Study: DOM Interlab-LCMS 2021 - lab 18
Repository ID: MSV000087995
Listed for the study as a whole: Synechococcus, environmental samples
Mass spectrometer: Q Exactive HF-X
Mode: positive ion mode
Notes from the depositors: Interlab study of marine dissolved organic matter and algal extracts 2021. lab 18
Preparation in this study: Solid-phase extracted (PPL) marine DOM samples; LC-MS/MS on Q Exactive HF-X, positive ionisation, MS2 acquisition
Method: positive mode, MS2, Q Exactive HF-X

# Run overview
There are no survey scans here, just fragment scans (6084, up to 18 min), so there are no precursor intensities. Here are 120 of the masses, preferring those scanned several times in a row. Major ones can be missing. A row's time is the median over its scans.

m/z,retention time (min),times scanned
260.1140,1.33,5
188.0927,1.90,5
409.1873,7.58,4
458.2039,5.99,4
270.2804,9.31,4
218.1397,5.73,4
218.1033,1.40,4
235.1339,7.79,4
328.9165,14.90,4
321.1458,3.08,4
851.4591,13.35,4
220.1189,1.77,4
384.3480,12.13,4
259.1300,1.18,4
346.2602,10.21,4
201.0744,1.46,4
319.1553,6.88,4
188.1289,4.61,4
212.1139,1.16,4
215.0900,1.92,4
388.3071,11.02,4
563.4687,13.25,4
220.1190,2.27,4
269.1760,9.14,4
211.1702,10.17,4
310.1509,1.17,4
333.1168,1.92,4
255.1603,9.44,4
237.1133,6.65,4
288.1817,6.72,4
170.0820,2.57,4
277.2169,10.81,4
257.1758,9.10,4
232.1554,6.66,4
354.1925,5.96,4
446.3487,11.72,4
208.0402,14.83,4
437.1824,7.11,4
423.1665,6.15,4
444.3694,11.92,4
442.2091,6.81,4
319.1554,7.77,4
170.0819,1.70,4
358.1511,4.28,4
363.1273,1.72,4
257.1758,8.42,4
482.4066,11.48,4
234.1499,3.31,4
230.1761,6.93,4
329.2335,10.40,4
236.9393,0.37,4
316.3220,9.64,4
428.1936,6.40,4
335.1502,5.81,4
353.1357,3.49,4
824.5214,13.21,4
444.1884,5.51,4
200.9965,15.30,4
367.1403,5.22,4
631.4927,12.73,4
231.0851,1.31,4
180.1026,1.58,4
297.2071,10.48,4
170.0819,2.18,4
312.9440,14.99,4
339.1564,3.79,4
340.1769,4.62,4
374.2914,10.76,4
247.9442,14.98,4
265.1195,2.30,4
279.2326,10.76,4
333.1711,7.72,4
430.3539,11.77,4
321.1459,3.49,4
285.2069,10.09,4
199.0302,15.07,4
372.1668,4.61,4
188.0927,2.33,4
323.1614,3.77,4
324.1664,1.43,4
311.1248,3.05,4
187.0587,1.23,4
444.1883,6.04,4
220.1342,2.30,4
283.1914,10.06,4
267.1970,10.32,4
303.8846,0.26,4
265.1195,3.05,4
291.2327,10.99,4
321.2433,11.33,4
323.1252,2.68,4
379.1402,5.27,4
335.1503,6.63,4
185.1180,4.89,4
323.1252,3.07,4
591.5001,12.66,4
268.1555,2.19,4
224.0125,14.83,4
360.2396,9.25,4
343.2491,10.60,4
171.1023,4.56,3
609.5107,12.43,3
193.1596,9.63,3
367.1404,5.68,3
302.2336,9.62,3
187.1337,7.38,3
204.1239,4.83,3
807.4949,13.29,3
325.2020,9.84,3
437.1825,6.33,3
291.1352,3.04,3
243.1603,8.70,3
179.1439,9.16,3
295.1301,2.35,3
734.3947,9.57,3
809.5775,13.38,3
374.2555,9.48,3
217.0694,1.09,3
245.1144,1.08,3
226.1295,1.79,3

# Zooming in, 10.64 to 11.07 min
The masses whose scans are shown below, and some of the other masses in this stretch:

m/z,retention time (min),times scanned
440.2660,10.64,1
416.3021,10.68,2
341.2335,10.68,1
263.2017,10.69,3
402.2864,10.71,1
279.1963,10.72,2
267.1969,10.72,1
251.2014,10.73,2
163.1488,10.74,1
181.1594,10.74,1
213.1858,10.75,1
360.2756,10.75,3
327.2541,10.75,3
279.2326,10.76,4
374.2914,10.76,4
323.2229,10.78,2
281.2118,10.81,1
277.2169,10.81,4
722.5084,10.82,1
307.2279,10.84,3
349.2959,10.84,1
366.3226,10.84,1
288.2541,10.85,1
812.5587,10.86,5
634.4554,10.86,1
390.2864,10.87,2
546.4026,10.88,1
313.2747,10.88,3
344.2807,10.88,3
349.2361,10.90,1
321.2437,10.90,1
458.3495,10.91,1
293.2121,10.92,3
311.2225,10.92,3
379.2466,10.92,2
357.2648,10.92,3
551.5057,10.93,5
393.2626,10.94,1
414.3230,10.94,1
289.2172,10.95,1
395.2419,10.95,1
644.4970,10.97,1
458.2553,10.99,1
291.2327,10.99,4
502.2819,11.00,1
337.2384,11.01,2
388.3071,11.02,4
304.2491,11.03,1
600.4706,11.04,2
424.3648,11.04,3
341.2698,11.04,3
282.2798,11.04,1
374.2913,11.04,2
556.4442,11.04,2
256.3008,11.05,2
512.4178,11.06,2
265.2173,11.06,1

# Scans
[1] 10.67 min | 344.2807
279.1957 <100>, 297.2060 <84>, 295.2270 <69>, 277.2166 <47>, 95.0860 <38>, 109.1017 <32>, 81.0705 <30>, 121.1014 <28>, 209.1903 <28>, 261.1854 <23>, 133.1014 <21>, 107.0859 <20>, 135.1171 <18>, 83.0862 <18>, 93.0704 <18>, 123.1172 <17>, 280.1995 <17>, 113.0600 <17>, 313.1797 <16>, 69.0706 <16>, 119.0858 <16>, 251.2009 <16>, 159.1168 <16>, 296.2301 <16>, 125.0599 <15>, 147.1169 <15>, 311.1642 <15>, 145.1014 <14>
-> Ion C19H38NO4+, likely [M+NH4]+ of C19H34O4; structure open. This scan alone may not settle the call.
Peak formulas, by exact mass:
- 295.2270 = C18H31O3+
- 277.2166 = C18H29O2+
- 251.2009 = C16H27O2+
- 209.1903 = C14H25O+
- 159.1168 = C12H15+
- 147.1169 = C11H15+
- 145.1014 = C11H13+
- 135.1171 = C10H15+
- 133.1014 = C10H13+
- 125.0599 = C7H9O2+
- 123.1172 = C9H15+
- 121.1014 = C9H13+
- 119.0858 = C9H11+
- 113.0600 = C6H9O2+
- 109.1017 = C8H13+
- 107.0859 = C8H11+
- 95.0860 = C7H11+
- 93.0704 = C7H9+
- 83.0862 = C6H11+
- 81.0705 = C6H9+
- 69.0706 = C5H9+

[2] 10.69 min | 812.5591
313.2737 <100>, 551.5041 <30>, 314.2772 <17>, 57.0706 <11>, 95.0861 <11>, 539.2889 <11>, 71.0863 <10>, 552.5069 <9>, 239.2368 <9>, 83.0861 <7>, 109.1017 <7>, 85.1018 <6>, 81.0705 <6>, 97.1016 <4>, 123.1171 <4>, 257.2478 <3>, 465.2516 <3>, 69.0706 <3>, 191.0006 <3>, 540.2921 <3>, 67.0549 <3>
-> [M+NH4]+ of SQDG 16:0_16:0, C41H78O12S (rule-based lipid annotation).
Peak formulas, by exact mass:
- 551.5041 = C35H67O4+
- 539.2889 = C25H47O10S+
- 313.2737 = C19H37O3+
- 239.2368 = C16H31O+
- 109.1017 = C8H13+
- 97.1016 = C7H13+
- 95.0861 = C7H11+
- 85.1018 = C6H13+
- 83.0861 = C6H11+
- 81.0705 = C6H9+
- 71.0863 = C5H11+
- 57.0706 = C4H9+

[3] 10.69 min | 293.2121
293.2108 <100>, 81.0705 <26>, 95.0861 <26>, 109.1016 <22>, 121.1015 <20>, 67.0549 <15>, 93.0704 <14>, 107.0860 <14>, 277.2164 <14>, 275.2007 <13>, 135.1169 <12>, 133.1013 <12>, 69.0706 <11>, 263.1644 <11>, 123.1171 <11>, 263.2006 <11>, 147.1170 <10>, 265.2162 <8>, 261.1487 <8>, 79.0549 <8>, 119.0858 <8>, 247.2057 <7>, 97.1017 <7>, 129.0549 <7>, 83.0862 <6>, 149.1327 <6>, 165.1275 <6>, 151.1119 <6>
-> Composition C18H29O3+; not identified further.
Peak formulas, by exact mass:
- 293.2108 = C18H29O3+ (precursor)
- 275.2007 = C18H27O2+ (H2O lost)
- 265.2162 = C17H29O2+ (CO lost)
- 263.2006 = C17H27O2+ (CH2O lost)
- 263.1644 = C16H23O3+ (C2H6 lost)
- 247.2057 = C17H27O+ (CH2O2 lost)
- 165.1275 = C11H17O+
- 151.1119 = C10H15O+
- 149.1327 = C11H17+
- 147.1170 = C11H15+
- 135.1169 = C10H15+
- 133.1013 = C10H13+
- 129.0549 = C6H9O3+
- 123.1171 = C9H15+
- 121.1015 = C9H13+
- 119.0858 = C9H11+
- 109.1016 = C8H13+
- 107.0860 = C8H11+
- 97.1017 = C7H13+
- 95.0861 = C7H11+
- 93.0704 = C7H9+
- 83.0862 = C6H11+
- 81.0705 = C6H9+
- 79.0549 = C6H7+
- 69.0706 = C5H9+
- 67.0549 = C5H7+

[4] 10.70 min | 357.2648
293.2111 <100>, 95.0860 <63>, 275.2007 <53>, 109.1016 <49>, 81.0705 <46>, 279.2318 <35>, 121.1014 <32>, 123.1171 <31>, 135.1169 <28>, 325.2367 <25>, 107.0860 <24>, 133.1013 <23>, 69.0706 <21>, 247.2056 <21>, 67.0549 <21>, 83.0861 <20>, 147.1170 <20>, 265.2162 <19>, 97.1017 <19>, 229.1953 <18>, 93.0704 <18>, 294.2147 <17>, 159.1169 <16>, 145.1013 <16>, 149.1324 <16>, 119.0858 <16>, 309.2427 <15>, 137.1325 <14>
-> Ion C20H37O5+, likely [M+H]+ of C20H36O5; structure open.
Peak formulas, by exact mass:
- 325.2367 = C19H33O4+ (CH4O lost)
- 309.2427 = C19H33O3+ (CH4O2 lost)
- 293.2111 = C18H29O3+
- 279.2318 = C18H31O2+ (C2H6O3 lost)
- 275.2007 = C18H27O2+
- 265.2162 = C17H29O2+ (C3H8O3 lost)
- 247.2056 = C17H27O+
- 229.1953 = C17H25+
- 159.1169 = C12H15+
- 149.1324 = C11H17+
- 147.1170 = C11H15+
- 145.1013 = C11H13+
- 137.1325 = C10H17+
- 135.1169 = C10H15+
- 133.1013 = C10H13+
- 123.1171 = C9H15+
- 121.1014 = C9H13+
- 119.0858 = C9H11+
- 109.1016 = C8H13+
- 107.0860 = C8H11+
- 97.1017 = C7H13+
- 95.0860 = C7H11+
- 93.0704 = C7H9+
- 83.0861 = C6H11+
- 81.0705 = C6H9+
- 69.0706 = C5H9+
- 67.0549 = C5H7+

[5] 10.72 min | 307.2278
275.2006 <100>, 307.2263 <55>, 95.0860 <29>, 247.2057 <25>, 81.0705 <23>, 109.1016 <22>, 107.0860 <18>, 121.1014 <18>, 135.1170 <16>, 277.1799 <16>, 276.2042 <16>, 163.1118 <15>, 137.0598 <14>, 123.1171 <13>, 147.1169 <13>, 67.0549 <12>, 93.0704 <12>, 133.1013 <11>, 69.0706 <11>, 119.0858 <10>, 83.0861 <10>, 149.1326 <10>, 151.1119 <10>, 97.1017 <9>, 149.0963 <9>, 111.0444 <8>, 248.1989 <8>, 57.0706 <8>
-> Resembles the [M+H-2H2O]+ spectrum of FA 18:2;O3 (m/z 293.2111); the precursor differs by +CH2. Ion formula C19H31O3+. The formula is firmer than the structure.
Peak formulas, by exact mass:
- 307.2263 = C19H31O3+ (precursor)
- 275.2006 = C18H27O2+ (CH4O lost)
- 247.2057 = C17H27O+ (C2H4O2 lost)
- 163.1118 = C11H15O+
- 151.1119 = C10H15O+
- 149.1326 = C11H17+
- 149.0963 = C10H13O+
- 147.1169 = C11H15+
- 135.1170 = C10H15+
- 133.1013 = C10H13+
- 123.1171 = C9H15+
- 121.1014 = C9H13+
- 119.0858 = C9H11+
- 109.1016 = C8H13+
- 107.0860 = C8H11+
- 97.1017 = C7H13+
- 95.0860 = C7H11+
- 93.0704 = C7H9+
- 83.0861 = C6H11+
- 81.0705 = C6H9+
- 69.0706 = C5H9+
- 67.0549 = C5H7+

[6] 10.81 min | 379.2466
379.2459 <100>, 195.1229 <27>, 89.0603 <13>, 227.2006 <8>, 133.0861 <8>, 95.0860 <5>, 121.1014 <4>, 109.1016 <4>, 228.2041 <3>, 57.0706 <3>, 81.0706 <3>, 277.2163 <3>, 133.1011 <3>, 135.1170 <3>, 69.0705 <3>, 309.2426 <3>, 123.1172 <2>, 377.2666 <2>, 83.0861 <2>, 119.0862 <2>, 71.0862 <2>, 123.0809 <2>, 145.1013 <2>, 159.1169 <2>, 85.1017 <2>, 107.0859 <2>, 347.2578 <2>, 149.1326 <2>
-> Comes out with scan 4, and together they fit one molecule, C20H36O5, as [M+H]+ there and [M+Na]+ here. The ion is then C20H36NaO5+.
Peak formulas, by exact mass:
- 379.2459 = C20H36NaO5+ (precursor)
- 277.2163 = C18H29O2+
- 227.2006 = C14H27O2+
- 195.1229 = C8H19O5+
- 159.1169 = C12H15+
- 149.1326 = C11H17+
- 145.1013 = C11H13+
- 135.1170 = C10H15+
- 133.1011 = C10H13+
- 123.1172 = C9H15+
- 123.0809 = C8H11O+
- 121.1014 = C9H13+
- 119.0862 = C9H11+
- 109.1016 = C8H13+
- 107.0859 = C8H11+
- 95.0860 = C7H11+
- 85.1017 = C6H13+
- 83.0861 = C6H11+
- 81.0706 = C6H9+
- 71.0862 = C5H11+
- 69.0705 = C5H9+
- 57.0706 = C4H9+

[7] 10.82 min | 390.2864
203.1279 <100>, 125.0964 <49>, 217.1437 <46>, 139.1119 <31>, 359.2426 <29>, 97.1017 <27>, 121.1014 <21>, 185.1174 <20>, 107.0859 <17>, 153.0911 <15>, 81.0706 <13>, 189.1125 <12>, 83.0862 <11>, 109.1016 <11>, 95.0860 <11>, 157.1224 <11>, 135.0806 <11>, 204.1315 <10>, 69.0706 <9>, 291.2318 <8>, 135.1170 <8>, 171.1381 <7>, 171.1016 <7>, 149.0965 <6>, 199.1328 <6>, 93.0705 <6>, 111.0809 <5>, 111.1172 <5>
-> Composition C20H40NO6+; not identified further. Class: Fatty Acyls.
Peak formulas, by exact mass:
- 359.2426 = C19H35O6+ (CH5N lost)
- 291.2318 = C19H31O2+
- 217.1437 = C11H21O4+
- 203.1279 = C10H19O4+
- 199.1328 = C11H19O3+
- 189.1125 = C9H17O4+
- 185.1174 = C10H17O3+
- 171.1381 = C10H19O2+
- 171.1016 = C9H15O3+
- 157.1224 = C9H17O2+
- 153.0911 = C9H13O2+
- 149.0965 = C10H13O+
- 139.1119 = C9H15O+
- 135.1170 = C10H15+
- 135.0806 = C9H11O+
- 125.0964 = C8H13O+
- 121.1014 = C9H13+
- 111.1172 = C8H15+
- 111.0809 = C7H11O+
- 109.1016 = C8H13+
- 107.0859 = C8H11+
- 97.1017 = C7H13+
- 95.0860 = C7H11+
- 93.0705 = C7H9+
- 83.0862 = C6H11+
- 81.0706 = C6H9+
- 69.0706 = C5H9+

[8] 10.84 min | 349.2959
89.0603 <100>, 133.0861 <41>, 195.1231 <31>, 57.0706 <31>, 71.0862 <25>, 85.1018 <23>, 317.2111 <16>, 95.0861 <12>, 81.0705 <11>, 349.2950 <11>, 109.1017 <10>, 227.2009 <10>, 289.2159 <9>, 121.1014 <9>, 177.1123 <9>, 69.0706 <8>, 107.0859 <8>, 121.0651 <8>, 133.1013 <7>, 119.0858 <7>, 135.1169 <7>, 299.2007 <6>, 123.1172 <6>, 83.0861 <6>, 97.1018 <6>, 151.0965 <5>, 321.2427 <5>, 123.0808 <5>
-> Tentatively 2-[2-[2-(2-undecoxyethoxy)ethoxy]ethoxy]ethanol, CCCCCCCCCCCOCCOCCOCCOCCO or a related isomer (C19H40O5, [M+H]+). Class: Organooxygen compounds.
Peak formulas, by exact mass:
- 349.2950 = C19H41O5+ (precursor)
- 195.1231 = C8H19O5+
- 151.0965 = C6H15O4+
- 135.1169 = C10H15+
- 133.1013 = C10H13+
- 123.1172 = C9H15+
- 123.0808 = C8H11O+
- 121.1014 = C9H13+
- 121.0651 = C8H9O+
- 119.0858 = C9H11+
- 109.1017 = C8H13+
- 107.0859 = C8H11+
- 97.1018 = C7H13+
- 95.0861 = C7H11+
- 85.1018 = C6H13+
- 83.0861 = C6H11+
- 81.0705 = C6H9+
- 71.0862 = C5H11+
- 69.0706 = C5H9+
- 57.0706 = C4H9+

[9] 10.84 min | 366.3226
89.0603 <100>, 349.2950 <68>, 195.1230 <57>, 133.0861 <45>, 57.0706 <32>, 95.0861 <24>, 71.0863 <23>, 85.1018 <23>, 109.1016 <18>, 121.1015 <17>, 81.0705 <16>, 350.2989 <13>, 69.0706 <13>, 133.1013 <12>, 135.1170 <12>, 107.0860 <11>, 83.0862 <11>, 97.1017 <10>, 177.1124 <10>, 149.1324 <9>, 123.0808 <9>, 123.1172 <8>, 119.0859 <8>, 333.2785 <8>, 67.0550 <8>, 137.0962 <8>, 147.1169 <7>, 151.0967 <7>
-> Comes out with scan 8, and the two masses fit one molecule, C19H40O5, as [M+H]+ there and [M+NH4]+ here. That would make the ion C19H44NO5+.
Ranked candidates for C19H40O5 [M+NH4]+:
- 2-[2-[2-(2-undecoxyethoxy)ethoxy]ethoxy]ethanol, CCCCCCCCCCCOCCOCCOCCOCCO (0.50)
- 2-[2-[2-[2-(9-methyldecoxy)ethoxy]ethoxy]ethoxy]ethanol, CC(C)CCCCCCCCOCCOCCOCCOCCO (0.04)
- other (0.46)
Peak formulas, by exact mass:
- 349.2950 = C19H41O5+ (NH3 lost)
- 195.1230 = C8H19O5+
- 151.0967 = C6H15O4+
- 149.1324 = C11H17+
- 147.1169 = C11H15+
- 137.0962 = C9H13O+
- 135.1170 = C10H15+
- 133.1013 = C10H13+
- 123.1172 = C9H15+
- 123.0808 = C8H11O+
- 121.1015 = C9H13+
- 119.0859 = C9H11+
- 109.1016 = C8H13+
- 107.0860 = C8H11+
- 97.1017 = C7H13+
- 95.0861 = C7H11+
- 85.1018 = C6H13+
- 83.0862 = C6H11+
- 81.0705 = C6H9+
- 71.0863 = C5H11+
- 69.0706 = C5H9+
- 67.0550 = C5H7+
- 57.0706 = C4H9+

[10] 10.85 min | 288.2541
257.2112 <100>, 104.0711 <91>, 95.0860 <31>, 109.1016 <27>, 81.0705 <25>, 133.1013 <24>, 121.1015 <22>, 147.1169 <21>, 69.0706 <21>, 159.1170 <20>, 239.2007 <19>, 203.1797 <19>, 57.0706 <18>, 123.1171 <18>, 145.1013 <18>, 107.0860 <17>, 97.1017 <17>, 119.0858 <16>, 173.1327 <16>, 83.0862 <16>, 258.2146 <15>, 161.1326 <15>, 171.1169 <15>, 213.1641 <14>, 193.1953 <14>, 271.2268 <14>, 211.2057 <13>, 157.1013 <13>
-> Best ion formula, uncertain: C16H34NO3+.
Peak formulas, by exact mass:
- 271.2268 = C16H31O3+ (NH3 lost)
- 257.2112 = C15H29O3+ (CH5N lost)
- 239.2007 = C15H27O2+
- 211.2057 = C14H27O+ (C2H7NO2 lost)
- 203.1797 = C15H23+
- 193.1953 = C14H25+
- 147.1169 = C11H15+
- 145.1013 = C11H13+
- 133.1013 = C10H13+
- 123.1171 = C9H15+
- 121.1015 = C9H13+
- 119.0858 = C9H11+
- 109.1016 = C8H13+
- 107.0860 = C8H11+
- 104.0711 = C4H10NO2+
- 97.1017 = C7H13+
- 95.0860 = C7H11+
- 83.0862 = C6H11+
- 81.0705 = C6H9+
- 69.0706 = C5H9+
- 57.0706 = C4H9+

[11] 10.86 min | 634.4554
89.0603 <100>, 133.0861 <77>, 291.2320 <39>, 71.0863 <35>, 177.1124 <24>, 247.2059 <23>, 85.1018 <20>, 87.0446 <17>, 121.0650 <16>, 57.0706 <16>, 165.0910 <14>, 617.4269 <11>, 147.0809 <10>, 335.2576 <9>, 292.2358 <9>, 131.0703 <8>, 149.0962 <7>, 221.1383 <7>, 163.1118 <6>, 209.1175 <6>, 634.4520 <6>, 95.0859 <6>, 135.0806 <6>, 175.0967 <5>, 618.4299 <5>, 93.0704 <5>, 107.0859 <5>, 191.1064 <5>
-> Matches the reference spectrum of Nonoxynol-9. Formula C33H60O10, ion [M+NH4]+, structure CCCCCCCCCc1ccc(OCCOCCOCCOCCOCCOCCOCCOCCOCCO)cc1.
Peak formulas, by exact mass:
- 634.4520 = C33H64NO10+ (precursor)
- 617.4269 = C33H61O10+ (NH3 lost)
- 335.2576 = C21H35O3+ (*CCOCCOCCOc1ccc(CCCCCCCCC)cc1)
- 291.2320 = C19H31O2+ (*CCOCCOc1ccc(CCCCCCCCC)cc1)
- 247.2059 = C17H27O+ (*CCOc1ccc(CCCCCCCCC)cc1)
- 221.1383 = C10H21O5+ (*CCOCCOCCOCCOCCO)
- 209.1175 = C12H17O3+
- 191.1064 = C12H15O2+
- 177.1124 = C8H17O4+ (*CCOCCOCCOCCO)
- 175.0967 = C8H15O4+
- 165.0910 = C10H13O2+
- 163.1118 = C11H15O+
- 149.0962 = C10H13O+
- 147.0809 = C10H11O+
- 135.0806 = C9H11O+
- 133.0861 = C6H13O3+ (*CCOCCOCCO)
- 131.0703 = C6H11O3+
- 121.0650 = C8H9O+
- 93.0704 = C7H9+
- 89.0603 = C4H9O2+ (*CCOCCO)
- 87.0446 = C4H7O2+
- 85.1018 = C6H13+ (*CCCCCC)
- 71.0863 = C5H11+ (*CCCCC)
- 57.0706 = C4H9+ (*CCCC)

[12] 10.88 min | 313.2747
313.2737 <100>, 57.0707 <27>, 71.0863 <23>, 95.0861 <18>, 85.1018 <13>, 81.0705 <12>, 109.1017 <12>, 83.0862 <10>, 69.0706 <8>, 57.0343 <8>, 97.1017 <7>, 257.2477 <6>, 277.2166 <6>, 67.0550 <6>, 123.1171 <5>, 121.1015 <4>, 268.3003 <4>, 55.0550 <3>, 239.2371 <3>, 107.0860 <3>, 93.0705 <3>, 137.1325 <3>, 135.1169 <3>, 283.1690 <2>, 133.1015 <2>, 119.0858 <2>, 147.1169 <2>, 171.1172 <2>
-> Composition C19H37O3+; not identified further. Class: Glycerolipids.
Peak formulas, by exact mass:
- 313.2737 = C19H37O3+ (precursor)
- 257.2477 = C16H33O2+ (C3H4O lost)
- 239.2371 = C16H31O+ (C3H6O2 lost)
- 147.1169 = C11H15+
- 137.1325 = C10H17+
- 135.1169 = C10H15+
- 133.1015 = C10H13+
- 123.1171 = C9H15+
- 121.1015 = C9H13+
- 119.0858 = C9H11+
- 109.1017 = C8H13+
- 107.0860 = C8H11+
- 97.1017 = C7H13+
- 95.0861 = C7H11+
- 93.0705 = C7H9+
- 85.1018 = C6H13+
- 83.0862 = C6H11+
- 81.0705 = C6H9+
- 71.0863 = C5H11+
- 69.0706 = C5H9+
- 67.0550 = C5H7+
- 57.0707 = C4H9+
- 57.0343 = C3H5O+
- 55.0550 = C4H7+

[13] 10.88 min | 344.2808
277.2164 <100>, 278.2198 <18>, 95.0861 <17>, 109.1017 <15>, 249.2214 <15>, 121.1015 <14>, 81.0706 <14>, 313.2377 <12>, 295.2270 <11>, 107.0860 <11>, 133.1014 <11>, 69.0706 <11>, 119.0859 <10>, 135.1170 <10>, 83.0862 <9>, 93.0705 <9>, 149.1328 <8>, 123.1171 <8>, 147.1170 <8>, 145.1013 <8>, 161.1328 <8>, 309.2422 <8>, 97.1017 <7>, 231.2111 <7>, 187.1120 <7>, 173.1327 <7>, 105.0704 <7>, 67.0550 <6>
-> Composition C19H38NO4+; not identified further.
Peak formulas, by exact mass:
- 313.2377 = C18H33O4+ (CH5N lost)
- 309.2422 = C19H33O3+ (H2O + NH3 lost)
- 295.2270 = C18H31O3+
- 277.2164 = C18H29O2+
- 249.2214 = C17H29O+
- 231.2111 = C17H27+
- 187.1120 = C13H15O+
- 173.1327 = C13H17+
- 161.1328 = C12H17+
- 149.1328 = C11H17+
- 147.1170 = C11H15+
- 145.1013 = C11H13+
- 135.1170 = C10H15+
- 133.1014 = C10H13+
- 123.1171 = C9H15+
- 121.1015 = C9H13+
- 119.0859 = C9H11+
- 109.1017 = C8H13+
- 107.0860 = C8H11+
- 105.0704 = C8H9+
- 97.1017 = C7H13+
- 95.0861 = C7H11+
- 93.0705 = C7H9+
- 83.0862 = C6H11+
- 81.0706 = C6H9+
- 69.0706 = C5H9+
- 67.0550 = C5H7+

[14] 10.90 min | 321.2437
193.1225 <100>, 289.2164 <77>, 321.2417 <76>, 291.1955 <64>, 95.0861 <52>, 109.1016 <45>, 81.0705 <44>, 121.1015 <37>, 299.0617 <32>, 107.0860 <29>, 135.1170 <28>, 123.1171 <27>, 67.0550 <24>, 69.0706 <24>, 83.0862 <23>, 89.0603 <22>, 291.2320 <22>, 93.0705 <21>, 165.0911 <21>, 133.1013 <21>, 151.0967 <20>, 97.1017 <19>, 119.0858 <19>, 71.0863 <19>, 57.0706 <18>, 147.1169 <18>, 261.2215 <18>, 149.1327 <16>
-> Composition C20H33O3+; not identified further. Another ion of the same compound would help confirm this.
Peak formulas, by exact mass:
- 321.2417 = C20H33O3+ (precursor)
- 291.2320 = C19H31O2+ (CH2O lost)
- 291.1955 = C18H27O3+ (C2H6 lost)
- 289.2164 = C19H29O2+ (CH4O lost)
- 261.2215 = C18H29O+ (C2H4O2 lost)
- 193.1225 = C12H17O2+
- 165.0911 = C10H13O2+
- 149.1327 = C11H17+
- 147.1169 = C11H15+
- 135.1170 = C10H15+
- 133.1013 = C10H13+
- 123.1171 = C9H15+
- 121.1015 = C9H13+
- 119.0858 = C9H11+
- 109.1016 = C8H13+
- 107.0860 = C8H11+
- 97.1017 = C7H13+
- 95.0861 = C7H11+
- 93.0705 = C7H9+
- 83.0862 = C6H11+
- 81.0705 = C6H9+
- 71.0863 = C5H11+
- 69.0706 = C5H9+
- 67.0550 = C5H7+
- 57.0706 = C4H9+

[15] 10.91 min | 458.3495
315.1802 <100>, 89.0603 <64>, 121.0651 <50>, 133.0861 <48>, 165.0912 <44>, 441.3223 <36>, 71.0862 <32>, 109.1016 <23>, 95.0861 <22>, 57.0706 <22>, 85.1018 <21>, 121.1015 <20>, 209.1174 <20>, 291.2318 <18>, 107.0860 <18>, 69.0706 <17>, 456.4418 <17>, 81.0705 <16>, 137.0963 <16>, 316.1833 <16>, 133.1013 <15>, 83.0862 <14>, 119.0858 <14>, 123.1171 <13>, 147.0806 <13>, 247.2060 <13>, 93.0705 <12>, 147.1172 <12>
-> Ion C25H48NO6+, likely [M+NH4]+ of C25H44O6; structure open.
Ranked candidates for C25H44O6 [M+NH4]+:
- CCCCCCC(C)(C)c1ccc(OCCOCCOCCOCCOCCO)cc1 (0.15)
- CCCCCCCCCc1ccc(OCCOCCOCCOCCOCCO)cc1 (0.12)
- other (0.73)
Peak formulas, by exact mass:
- 441.3223 = C25H45O6+ (NH3 lost)
- 315.1802 = C16H27O6+
- 247.2060 = C17H27O+
- 209.1174 = C12H17O3+
- 165.0912 = C10H13O2+
- 147.1172 = C11H15+
- 147.0806 = C10H11O+
- 137.0963 = C9H13O+
- 133.1013 = C10H13+
- 123.1171 = C9H15+
- 121.1015 = C9H13+
- 121.0651 = C8H9O+
- 119.0858 = C9H11+
- 109.1016 = C8H13+
- 107.0860 = C8H11+
- 95.0861 = C7H11+
- 93.0705 = C7H9+
- 85.1018 = C6H13+
- 83.0862 = C6H11+
- 81.0705 = C6H9+
- 71.0862 = C5H11+
- 69.0706 = C5H9+
- 57.0706 = C4H9+

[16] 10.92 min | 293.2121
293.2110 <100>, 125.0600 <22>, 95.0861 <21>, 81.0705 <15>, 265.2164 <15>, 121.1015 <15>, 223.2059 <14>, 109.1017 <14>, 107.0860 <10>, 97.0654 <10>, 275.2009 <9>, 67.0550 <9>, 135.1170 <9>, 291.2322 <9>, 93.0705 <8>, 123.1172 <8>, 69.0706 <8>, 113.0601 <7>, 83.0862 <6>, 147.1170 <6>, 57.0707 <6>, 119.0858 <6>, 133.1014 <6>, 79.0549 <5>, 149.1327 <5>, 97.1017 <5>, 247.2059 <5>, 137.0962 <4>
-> Composition C18H29O3+; not identified further.
Peak formulas, by exact mass:
- 293.2110 = C18H29O3+ (precursor)
- 275.2009 = C18H27O2+ (H2O lost)
- 265.2164 = C17H29O2+ (CO lost)
- 247.2059 = C17H27O+ (CH2O2 lost)
- 223.2059 = C15H27O+ (C3H2O2 lost)
- 149.1327 = C11H17+
- 147.1170 = C11H15+
- 137.0962 = C9H13O+
- 135.1170 = C10H15+
- 133.1014 = C10H13+
- 125.0600 = C7H9O2+
- 123.1172 = C9H15+
- 121.1015 = C9H13+
- 119.0858 = C9H11+
- 113.0601 = C6H9O2+
- 109.1017 = C8H13+
- 107.0860 = C8H11+
- 97.1017 = C7H13+
- 97.0654 = C6H9O+
- 95.0861 = C7H11+
- 93.0705 = C7H9+
- 83.0862 = C6H11+
- 81.0705 = C6H9+
- 79.0549 = C6H7+
- 69.0706 = C5H9+
- 67.0550 = C5H7+
- 57.0707 = C4H9+

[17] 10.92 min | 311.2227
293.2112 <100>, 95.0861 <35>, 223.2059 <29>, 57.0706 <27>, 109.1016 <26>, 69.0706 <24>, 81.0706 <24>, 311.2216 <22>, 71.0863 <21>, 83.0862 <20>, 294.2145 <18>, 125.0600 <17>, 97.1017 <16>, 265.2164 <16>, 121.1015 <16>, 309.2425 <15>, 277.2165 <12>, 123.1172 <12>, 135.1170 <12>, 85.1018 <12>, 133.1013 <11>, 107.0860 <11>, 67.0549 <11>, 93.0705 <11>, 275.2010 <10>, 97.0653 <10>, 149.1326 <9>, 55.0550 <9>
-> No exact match. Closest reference: 8-hydroxy-8-(3-octyloxiran-2-yl)octanoic acid, CCCCCCCCC1OC1C(O)CCCCCCC(=O)O ([M+H-H2O]+ 297.2424), shifted by +13.9793 (+O -H2). Ion formula C18H31O4+. The formula is firmer than the structure.
Peak formulas, by exact mass:
- 311.2216 = C18H31O4+ (precursor)
- 293.2112 = C18H29O3+ (H2O lost)
- 275.2010 = C18H27O2+ (2 H2O lost)
- 265.2164 = C17H29O2+ (CH2O2 lost)
- 149.1326 = C11H17+
- 135.1170 = C10H15+
- 125.0600 = C7H9O2+
- 123.1172 = C9H15+
- 121.1015 = C9H13+
- 109.1016 = C8H13+
- 107.0860 = C8H11+
- 97.1017 = C7H13+
- 97.0653 = C6H9O+
- 95.0861 = C7H11+
- 93.0705 = C7H9+
- 85.1018 = C6H13+
- 83.0862 = C6H11+
- 81.0706 = C6H9+
- 71.0863 = C5H11+
- 69.0706 = C5H9+
- 67.0549 = C5H7+
- 57.0706 = C4H9+
- 55.0550 = C4H7+

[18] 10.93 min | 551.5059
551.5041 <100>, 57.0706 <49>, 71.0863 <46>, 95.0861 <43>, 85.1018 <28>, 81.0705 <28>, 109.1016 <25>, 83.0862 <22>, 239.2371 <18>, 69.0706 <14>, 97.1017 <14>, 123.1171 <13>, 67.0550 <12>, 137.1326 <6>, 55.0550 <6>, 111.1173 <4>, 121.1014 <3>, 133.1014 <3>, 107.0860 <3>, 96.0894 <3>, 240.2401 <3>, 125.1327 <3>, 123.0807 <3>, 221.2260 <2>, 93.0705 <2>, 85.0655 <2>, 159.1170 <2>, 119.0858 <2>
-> Composition C35H67O4+; not identified further. Class: Glycerolipids.
Peak formulas, by exact mass:
- 551.5041 = C35H67O4+ (precursor)
- 239.2371 = C16H31O+
- 221.2260 = C16H29+
- 159.1170 = C12H15+
- 137.1326 = C10H17+
- 133.1014 = C10H13+
- 125.1327 = C9H17+
- 123.1171 = C9H15+
- 123.0807 = C8H11O+
- 121.1014 = C9H13+
- 111.1173 = C8H15+
- 109.1016 = C8H13+
- 107.0860 = C8H11+
- 97.1017 = C7H13+
- 95.0861 = C7H11+
- 93.0705 = C7H9+
- 85.1018 = C6H13+
- 85.0655 = C5H9O+
- 83.0862 = C6H11+
- 81.0705 = C6H9+
- 71.0863 = C5H11+
- 69.0706 = C5H9+
- 67.0550 = C5H7+
- 57.0706 = C4H9+
- 55.0550 = C4H7+

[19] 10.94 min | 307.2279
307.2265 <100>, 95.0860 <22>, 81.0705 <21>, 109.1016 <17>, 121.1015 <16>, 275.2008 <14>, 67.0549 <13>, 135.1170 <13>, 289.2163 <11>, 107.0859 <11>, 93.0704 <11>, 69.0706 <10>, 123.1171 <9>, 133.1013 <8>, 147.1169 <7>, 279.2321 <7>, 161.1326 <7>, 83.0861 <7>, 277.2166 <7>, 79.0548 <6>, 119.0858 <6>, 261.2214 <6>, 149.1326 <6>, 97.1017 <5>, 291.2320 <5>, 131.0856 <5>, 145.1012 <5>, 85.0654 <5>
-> Composition C19H31O3+; not identified further.
Peak formulas, by exact mass:
- 307.2265 = C19H31O3+ (precursor)
- 289.2163 = C19H29O2+ (H2O lost)
- 279.2321 = C18H31O2+ (CO lost)
- 277.2166 = C18H29O2+ (CH2O lost)
- 275.2008 = C18H27O2+ (CH4O lost)
- 261.2214 = C18H29O+ (CH2O2 lost)
- 161.1326 = C12H17+
- 149.1326 = C11H17+
- 147.1169 = C11H15+
- 145.1012 = C11H13+
- 135.1170 = C10H15+
- 133.1013 = C10H13+
- 131.0856 = C10H11+
- 123.1171 = C9H15+
- 121.1015 = C9H13+
- 119.0858 = C9H11+
- 109.1016 = C8H13+
- 107.0859 = C8H11+
- 97.1017 = C7H13+
- 95.0860 = C7H11+
- 93.0704 = C7H9+
- 85.0654 = C5H9O+
- 83.0861 = C6H11+
- 81.0705 = C6H9+
- 79.0548 = C6H7+
- 69.0706 = C5H9+
- 67.0549 = C5H7+

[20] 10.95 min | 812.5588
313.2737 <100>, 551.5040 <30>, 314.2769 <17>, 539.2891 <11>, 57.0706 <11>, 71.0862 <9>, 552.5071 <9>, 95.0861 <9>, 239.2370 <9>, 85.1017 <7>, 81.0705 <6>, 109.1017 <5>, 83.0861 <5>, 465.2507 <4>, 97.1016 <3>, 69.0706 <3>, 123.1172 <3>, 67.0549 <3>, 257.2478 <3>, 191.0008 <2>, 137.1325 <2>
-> Level 3: SQDG 16:0_16:0 | C41H78O12S | [M+NH4]+.
Peak formulas, by exact mass:
- 551.5040 = C35H67O4+
- 539.2891 = C25H47O10S+
- 313.2737 = C19H37O3+
- 239.2370 = C16H31O+
- 109.1017 = C8H13+
- 95.0861 = C7H11+
- 85.1017 = C6H13+
- 83.0861 = C6H11+
- 81.0705 = C6H9+
- 71.0862 = C5H11+
- 57.0706 = C4H9+

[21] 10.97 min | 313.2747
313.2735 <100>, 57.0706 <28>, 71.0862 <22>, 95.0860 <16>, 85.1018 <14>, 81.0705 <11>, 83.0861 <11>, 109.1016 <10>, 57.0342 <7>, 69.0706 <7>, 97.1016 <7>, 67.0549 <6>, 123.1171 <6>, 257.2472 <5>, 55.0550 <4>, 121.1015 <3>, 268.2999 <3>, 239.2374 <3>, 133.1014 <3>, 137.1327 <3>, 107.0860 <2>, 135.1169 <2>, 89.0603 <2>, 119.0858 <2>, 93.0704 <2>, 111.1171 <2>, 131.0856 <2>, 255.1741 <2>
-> Composition C19H37O3+; not identified further.
Peak formulas, by exact mass:
- 313.2735 = C19H37O3+ (precursor)
- 257.2472 = C16H33O2+ (C3H4O lost)
- 239.2374 = C16H31O+ (C3H6O2 lost)
- 137.1327 = C10H17+
- 135.1169 = C10H15+
- 133.1014 = C10H13+
- 131.0856 = C10H11+
- 123.1171 = C9H15+
- 121.1015 = C9H13+
- 119.0858 = C9H11+
- 111.1171 = C8H15+
- 109.1016 = C8H13+
- 107.0860 = C8H11+
- 97.1016 = C7H13+
- 95.0860 = C7H11+
- 93.0704 = C7H9+
- 85.1018 = C6H13+
- 83.0861 = C6H11+
- 81.0705 = C6H9+
- 71.0862 = C5H11+
- 69.0706 = C5H9+
- 67.0549 = C5H7+
- 57.0706 = C4H9+
- 57.0342 = C3H5O+
- 55.0550 = C4H7+

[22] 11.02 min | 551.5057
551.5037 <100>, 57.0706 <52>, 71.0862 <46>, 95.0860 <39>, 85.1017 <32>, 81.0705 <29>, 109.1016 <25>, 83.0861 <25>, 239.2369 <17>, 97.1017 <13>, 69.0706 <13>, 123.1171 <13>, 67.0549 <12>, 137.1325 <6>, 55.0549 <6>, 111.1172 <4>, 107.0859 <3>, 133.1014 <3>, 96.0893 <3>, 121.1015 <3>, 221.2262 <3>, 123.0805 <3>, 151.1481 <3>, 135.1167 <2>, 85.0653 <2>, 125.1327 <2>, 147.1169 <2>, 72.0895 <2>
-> Composition C35H67O4+; not identified further.
Peak formulas, by exact mass:
- 551.5037 = C35H67O4+ (precursor)
- 239.2369 = C16H31O+
- 221.2262 = C16H29+
- 151.1481 = C11H19+
- 147.1169 = C11H15+
- 137.1325 = C10H17+
- 135.1167 = C10H15+
- 133.1014 = C10H13+
- 125.1327 = C9H17+
- 123.1171 = C9H15+
- 123.0805 = C8H11O+
- 121.1015 = C9H13+
- 111.1172 = C8H15+
- 109.1016 = C8H13+
- 107.0859 = C8H11+
- 97.1017 = C7H13+
- 95.0860 = C7H11+
- 85.1017 = C6H13+
- 85.0653 = C5H9O+
- 83.0861 = C6H11+
- 81.0705 = C6H9+
- 71.0862 = C5H11+
- 69.0706 = C5H9+
- 67.0549 = C5H7+
- 57.0706 = C4H9+
- 55.0549 = C4H7+

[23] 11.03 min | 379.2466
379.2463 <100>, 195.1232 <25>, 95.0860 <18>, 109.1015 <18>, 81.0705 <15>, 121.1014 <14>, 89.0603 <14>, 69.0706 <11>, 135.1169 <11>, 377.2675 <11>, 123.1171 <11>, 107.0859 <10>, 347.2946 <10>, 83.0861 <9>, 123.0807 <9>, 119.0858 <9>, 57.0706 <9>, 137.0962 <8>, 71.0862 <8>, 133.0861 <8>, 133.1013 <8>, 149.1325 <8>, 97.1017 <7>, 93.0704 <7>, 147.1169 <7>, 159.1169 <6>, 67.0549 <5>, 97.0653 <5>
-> This mass peaks at the same time as that of scan 4, and the two masses fit one molecule, C20H36O5, as [M+H]+ there and [M+Na]+ here. The ion is then C20H36NaO5+.
Peak formulas, by exact mass:
- 379.2463 = C20H36NaO5+ (precursor)
- 195.1232 = C8H19O5+
- 159.1169 = C12H15+
- 149.1325 = C11H17+
- 147.1169 = C11H15+
- 137.0962 = C9H13O+
- 135.1169 = C10H15+
- 133.1013 = C10H13+
- 123.1171 = C9H15+
- 123.0807 = C8H11O+
- 121.1014 = C9H13+
- 119.0858 = C9H11+
- 109.1015 = C8H13+
- 107.0859 = C8H11+
- 97.1017 = C7H13+
- 97.0653 = C6H9O+
- 95.0860 = C7H11+
- 93.0704 = C7H9+
- 83.0861 = C6H11+
- 81.0705 = C6H9+
- 71.0862 = C5H11+
- 69.0706 = C5H9+
- 67.0549 = C5H7+
- 57.0706 = C4H9+

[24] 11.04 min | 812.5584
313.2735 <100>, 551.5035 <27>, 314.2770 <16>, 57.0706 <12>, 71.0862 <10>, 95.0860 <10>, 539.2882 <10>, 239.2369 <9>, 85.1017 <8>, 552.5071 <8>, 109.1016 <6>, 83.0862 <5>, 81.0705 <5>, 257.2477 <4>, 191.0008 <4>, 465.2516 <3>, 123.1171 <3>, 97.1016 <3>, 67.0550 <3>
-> The fragments point to sulfoquinovosyldiacylglycerol: SQDG 16:0_16:0, C41H78O12S, [M+NH4]+.
Peak formulas, by exact mass:
- 551.5035 = C35H67O4+
- 539.2882 = C25H47O10S+
- 313.2735 = C19H37O3+
- 257.2477 = C16H33O2+
- 239.2369 = C16H31O+
- 109.1016 = C8H13+
- 95.0860 = C7H11+
- 85.1017 = C6H13+
- 83.0862 = C6H11+
- 81.0705 = C6H9+
- 71.0862 = C5H11+
- 57.0706 = C4H9+

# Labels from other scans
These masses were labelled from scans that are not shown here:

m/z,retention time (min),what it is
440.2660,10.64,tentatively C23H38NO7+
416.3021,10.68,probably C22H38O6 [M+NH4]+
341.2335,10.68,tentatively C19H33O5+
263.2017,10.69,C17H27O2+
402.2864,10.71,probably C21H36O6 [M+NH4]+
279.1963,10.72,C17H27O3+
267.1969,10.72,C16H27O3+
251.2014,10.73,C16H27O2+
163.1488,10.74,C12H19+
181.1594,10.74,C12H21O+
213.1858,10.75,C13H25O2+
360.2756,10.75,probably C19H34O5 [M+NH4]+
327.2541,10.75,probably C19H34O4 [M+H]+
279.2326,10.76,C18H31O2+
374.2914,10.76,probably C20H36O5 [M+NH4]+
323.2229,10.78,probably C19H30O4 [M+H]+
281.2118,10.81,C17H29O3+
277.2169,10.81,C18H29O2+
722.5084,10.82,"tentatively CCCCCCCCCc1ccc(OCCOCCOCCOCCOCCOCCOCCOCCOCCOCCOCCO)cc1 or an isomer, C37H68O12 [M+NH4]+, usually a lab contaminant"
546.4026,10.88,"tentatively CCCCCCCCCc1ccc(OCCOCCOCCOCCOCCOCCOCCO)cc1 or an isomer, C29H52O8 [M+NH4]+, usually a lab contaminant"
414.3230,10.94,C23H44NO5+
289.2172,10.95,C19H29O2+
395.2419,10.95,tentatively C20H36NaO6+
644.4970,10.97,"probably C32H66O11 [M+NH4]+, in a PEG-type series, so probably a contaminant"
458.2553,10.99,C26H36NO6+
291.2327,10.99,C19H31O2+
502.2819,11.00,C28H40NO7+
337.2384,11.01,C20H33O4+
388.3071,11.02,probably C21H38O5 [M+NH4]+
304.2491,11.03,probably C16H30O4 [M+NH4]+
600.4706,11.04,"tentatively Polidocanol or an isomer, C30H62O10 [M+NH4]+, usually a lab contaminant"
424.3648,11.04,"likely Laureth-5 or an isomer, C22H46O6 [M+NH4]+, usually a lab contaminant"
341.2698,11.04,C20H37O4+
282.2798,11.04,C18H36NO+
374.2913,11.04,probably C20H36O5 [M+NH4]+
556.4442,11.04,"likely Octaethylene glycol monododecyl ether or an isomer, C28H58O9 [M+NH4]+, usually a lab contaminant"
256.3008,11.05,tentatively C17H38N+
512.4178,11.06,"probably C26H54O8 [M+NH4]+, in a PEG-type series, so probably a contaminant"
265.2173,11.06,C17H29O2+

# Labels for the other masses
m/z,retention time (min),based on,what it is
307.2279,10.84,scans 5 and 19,C19H31O3+
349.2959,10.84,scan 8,"tentatively 2-[2-[2-(2-undecoxyethoxy)ethoxy]ethoxy]ethanol or an isomer, C19H40O5 [M+H]+, usually a lab contaminant"
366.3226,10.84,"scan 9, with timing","probably [M+NH4]+ of the molecule that gives 349.2959 (C19H40O5), usually a lab contaminant"
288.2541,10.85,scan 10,tentatively C16H34NO3+
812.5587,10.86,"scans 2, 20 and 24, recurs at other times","SQDG 16:0_16:0, C41H78O12S [M+NH4]+ (perhaps background, or a peak's tail)"
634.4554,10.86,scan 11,"putatively Nonoxynol-9, C33H60O10 [M+NH4]+, usually a lab contaminant"
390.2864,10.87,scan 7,C20H40NO6+
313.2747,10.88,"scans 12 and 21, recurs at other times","C19H37O3+ (perhaps background, or a peak's tail)"
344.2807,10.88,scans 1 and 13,probably C19H34O4 [M+NH4]+
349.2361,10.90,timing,probably [M+Na]+ of the molecule that gives 344.2807 (C19H34O4)
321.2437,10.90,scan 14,probably C20H33O3+
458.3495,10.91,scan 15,probably C25H44O6 [M+NH4]+
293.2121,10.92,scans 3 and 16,C18H29O3+
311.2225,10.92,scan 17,C18H31O4+
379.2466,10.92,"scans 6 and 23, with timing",probably [M+Na]+ of the molecule that gives 357.2648 (C20H36O5)
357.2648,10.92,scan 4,probably C20H36O5 [M+H]+
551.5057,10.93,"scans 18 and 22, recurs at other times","C35H67O4+ (perhaps background, or a peak's tail)"
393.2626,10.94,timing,probably [M+Na]+ of the molecule that gives 388.3071 (C21H38O5)

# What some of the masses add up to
- At 10.84 min, 2 masses probably come from one molecule, tentatively 2-[2-[2-(2-undecoxyethoxy)ethoxy]ethoxy]ethanol or an isomer (C19H40O5), usually a lab contaminant: 349.2959 [M+H]+ and 366.3226 [M+NH4]+.
- At 10.88 min, 2 masses probably come from one molecule, C19H34O4: 344.2807 [M+NH4]+ and 349.2361 [M+Na]+.
- At 10.92 min, 2 masses probably come from one molecule, C20H36O5: 357.2648 [M+H]+ and 379.2466 [M+Na]+.
- At 11.02 min, 2 masses probably come from one molecule, C21H38O5: 388.3071 [M+NH4]+ and 393.2626 [M+Na]+.